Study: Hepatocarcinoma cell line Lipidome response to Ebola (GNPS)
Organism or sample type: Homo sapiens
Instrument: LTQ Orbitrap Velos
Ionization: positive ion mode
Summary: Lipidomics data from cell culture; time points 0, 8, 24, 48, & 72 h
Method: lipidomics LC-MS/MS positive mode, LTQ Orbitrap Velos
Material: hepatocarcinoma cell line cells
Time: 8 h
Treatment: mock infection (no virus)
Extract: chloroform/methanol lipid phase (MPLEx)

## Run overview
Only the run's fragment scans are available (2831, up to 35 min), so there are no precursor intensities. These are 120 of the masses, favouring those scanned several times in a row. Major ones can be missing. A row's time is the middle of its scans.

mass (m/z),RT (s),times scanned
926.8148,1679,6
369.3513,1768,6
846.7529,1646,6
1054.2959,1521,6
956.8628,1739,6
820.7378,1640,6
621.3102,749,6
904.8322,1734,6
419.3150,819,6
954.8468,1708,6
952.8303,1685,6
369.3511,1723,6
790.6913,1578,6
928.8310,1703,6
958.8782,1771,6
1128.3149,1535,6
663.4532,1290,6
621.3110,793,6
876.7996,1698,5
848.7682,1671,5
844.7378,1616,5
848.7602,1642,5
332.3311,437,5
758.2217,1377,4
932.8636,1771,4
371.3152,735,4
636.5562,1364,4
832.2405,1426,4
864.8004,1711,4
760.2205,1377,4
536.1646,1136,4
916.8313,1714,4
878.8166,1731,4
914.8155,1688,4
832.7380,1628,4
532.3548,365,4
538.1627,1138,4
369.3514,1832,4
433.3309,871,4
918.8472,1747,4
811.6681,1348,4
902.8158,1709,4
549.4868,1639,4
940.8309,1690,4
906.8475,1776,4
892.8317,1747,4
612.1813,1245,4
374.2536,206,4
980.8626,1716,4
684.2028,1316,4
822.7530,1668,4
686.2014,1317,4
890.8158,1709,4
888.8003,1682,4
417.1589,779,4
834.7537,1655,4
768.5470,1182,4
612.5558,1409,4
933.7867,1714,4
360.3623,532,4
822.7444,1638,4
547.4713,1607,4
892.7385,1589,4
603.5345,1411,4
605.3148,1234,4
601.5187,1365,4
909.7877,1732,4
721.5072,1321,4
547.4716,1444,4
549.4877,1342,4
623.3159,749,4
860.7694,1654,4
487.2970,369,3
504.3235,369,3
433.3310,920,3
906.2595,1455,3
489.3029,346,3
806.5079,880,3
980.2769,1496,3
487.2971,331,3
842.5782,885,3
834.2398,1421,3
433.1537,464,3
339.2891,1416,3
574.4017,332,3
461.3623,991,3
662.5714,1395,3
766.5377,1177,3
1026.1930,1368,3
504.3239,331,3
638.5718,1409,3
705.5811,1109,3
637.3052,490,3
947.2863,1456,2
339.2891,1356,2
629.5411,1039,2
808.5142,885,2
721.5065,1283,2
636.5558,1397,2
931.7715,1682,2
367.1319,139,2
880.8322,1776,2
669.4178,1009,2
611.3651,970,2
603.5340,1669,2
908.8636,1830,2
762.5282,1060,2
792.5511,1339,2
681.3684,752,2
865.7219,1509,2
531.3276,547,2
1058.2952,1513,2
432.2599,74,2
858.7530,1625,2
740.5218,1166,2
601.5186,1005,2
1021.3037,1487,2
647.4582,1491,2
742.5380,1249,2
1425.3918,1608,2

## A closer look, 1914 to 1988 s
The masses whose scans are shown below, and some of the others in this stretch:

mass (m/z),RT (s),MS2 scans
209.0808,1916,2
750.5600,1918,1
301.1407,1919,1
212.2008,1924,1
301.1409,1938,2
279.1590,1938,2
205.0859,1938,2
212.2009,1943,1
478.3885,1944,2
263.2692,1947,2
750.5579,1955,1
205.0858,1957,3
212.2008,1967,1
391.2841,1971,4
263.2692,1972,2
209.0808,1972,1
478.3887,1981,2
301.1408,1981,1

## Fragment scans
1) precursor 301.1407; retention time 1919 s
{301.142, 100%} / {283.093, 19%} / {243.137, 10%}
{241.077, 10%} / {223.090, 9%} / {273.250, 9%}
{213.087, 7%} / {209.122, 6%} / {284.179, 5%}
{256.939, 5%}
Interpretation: Best ion formula, uncertain: C16H22NaO4+.

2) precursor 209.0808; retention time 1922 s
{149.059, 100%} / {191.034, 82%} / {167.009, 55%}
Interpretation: The ion is C11H13O4+. Some main peaks are unassigned, so the spectrum may be mixed.

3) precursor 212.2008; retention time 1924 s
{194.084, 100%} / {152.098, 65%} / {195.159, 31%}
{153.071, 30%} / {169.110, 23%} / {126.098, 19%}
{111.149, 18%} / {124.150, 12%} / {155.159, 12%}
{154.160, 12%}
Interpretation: Best ion formula, uncertain: C13H26NO+. Some main peaks are unassigned, so the spectrum may be mixed.

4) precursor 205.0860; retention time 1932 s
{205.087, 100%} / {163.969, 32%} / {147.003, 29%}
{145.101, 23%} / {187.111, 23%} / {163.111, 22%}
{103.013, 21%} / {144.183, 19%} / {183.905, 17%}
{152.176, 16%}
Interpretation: Best ion formula, uncertain: C12H13O3+. This scan alone may not settle the call.

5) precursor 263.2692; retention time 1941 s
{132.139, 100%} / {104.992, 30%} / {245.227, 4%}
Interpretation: Best ion formula, uncertain: C14H35N2O2+.
Peaks:
- 132.139 = C7H18NO+ (C7H17NO lost)

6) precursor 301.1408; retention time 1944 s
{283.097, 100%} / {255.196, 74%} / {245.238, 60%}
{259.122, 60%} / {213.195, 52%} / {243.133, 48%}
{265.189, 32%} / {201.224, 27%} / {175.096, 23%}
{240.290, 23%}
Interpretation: Best ion formula, uncertain: C16H22NaO4+.

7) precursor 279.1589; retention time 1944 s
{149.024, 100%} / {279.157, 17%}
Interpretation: Likely formula C16H22O4 ([M+H]+, ion C16H23O4+).
Candidates for C16H22O4 [M+H]+, with the chance of each:
- Dibutyl phthalate, CCCCOC(=O)c1ccccc1C(=O)OCCCC: 0.27
- Diisobutyl phthalate, CC(C)COC(=O)c1ccccc1C(=O)OCC(C)C: 0.07
- Octyl hydrogen phthalate, CCCCCCCCOC(=O)c1ccccc1C(=O)O: 0.07
- other: 0.59
Peaks:
- 149.024 = C8H5O3+ (C8H18O lost)
- 279.157 = C16H23O4+ precursor

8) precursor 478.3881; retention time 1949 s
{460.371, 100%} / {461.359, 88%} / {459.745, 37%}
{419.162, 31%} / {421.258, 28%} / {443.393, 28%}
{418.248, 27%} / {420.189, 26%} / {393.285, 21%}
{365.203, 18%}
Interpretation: Best ion formula, uncertain: C29H52NO4+.

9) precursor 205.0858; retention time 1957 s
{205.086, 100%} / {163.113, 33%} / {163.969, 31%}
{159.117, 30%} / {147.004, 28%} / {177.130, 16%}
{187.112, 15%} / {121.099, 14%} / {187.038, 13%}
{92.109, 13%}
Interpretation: Likely siloxane background ion. This scan alone may not settle the call.

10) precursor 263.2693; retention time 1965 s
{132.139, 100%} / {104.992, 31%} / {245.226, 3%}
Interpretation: Best ion formula, uncertain: C14H35N2O2+.
Peaks:
- 132.139 = C7H18NO+ (C7H17NO lost)

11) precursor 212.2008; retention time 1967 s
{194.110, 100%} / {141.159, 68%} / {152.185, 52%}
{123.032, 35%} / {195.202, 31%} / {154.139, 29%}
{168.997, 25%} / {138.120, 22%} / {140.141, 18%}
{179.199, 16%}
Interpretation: Best ion formula, uncertain: C13H26NO+. This scan alone may not settle the call. Some main peaks are unassigned, so the spectrum may be mixed.

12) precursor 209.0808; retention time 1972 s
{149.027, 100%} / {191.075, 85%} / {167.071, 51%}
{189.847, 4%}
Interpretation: Likely formula C11H12O4 ([M+H]+, ion C11H13O4+). Some main peaks are unassigned, so the spectrum may be mixed.

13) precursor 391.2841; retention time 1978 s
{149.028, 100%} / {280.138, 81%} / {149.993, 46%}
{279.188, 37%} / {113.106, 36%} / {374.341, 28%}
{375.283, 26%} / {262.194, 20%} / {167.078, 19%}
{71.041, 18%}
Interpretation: Best ion formula, uncertain: C24H39O4+. Some main peaks are unassigned, so the spectrum may be mixed.

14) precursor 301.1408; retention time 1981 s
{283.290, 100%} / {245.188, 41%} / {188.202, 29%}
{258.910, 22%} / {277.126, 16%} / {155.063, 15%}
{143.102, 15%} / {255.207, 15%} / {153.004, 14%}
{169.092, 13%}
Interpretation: Best ion formula, uncertain: C16H22NaO4+.

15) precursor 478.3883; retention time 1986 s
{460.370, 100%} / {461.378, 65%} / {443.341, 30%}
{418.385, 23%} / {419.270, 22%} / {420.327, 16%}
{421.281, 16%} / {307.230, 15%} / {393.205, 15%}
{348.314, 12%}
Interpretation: Best ion formula, uncertain: C29H52NO4+. Some main peaks are unassigned, so the spectrum may be mixed.

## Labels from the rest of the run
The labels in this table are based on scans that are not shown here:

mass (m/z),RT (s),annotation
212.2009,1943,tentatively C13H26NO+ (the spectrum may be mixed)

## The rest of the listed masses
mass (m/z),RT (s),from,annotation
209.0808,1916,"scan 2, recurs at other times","probably C11H13O4+ (the spectrum may be mixed) (perhaps background, or a peak's tail)"
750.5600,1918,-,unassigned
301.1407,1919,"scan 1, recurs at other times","tentatively C16H22NaO4+ (perhaps background, or a peak's tail)"
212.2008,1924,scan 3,tentatively C13H26NO+ (the spectrum may be mixed)
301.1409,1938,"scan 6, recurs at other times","tentatively C16H22NaO4+ (perhaps background, or a peak's tail)"
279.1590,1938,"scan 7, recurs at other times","probably C16H22O4 [M+H]+ (perhaps background, or a peak's tail)"
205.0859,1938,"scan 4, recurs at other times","tentatively C12H13O3+ (perhaps background, or a peak's tail)"
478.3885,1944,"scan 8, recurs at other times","tentatively C29H52NO4+ (perhaps background, or a peak's tail)"
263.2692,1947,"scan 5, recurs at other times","tentatively C14H35N2O2+ (perhaps background, or a peak's tail)"
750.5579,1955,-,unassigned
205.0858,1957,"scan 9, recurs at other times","probably a siloxane background ion (perhaps background, or a peak's tail)"
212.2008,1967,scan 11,tentatively C13H26NO+ (the spectrum may be mixed)
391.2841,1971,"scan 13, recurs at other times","tentatively C24H39O4+ (the spectrum may be mixed) (perhaps background, or a peak's tail)"
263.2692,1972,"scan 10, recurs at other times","tentatively C14H35N2O2+ (perhaps background, or a peak's tail)"
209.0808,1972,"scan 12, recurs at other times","probably C11H12O4 [M+H]+ (the spectrum may be mixed) (perhaps background, or a peak's tail)"
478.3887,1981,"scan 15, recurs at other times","tentatively C29H52NO4+ (the spectrum may be mixed) (perhaps background, or a peak's tail)"
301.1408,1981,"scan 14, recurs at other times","tentatively C16H22NaO4+ (perhaps background, or a peak's tail)"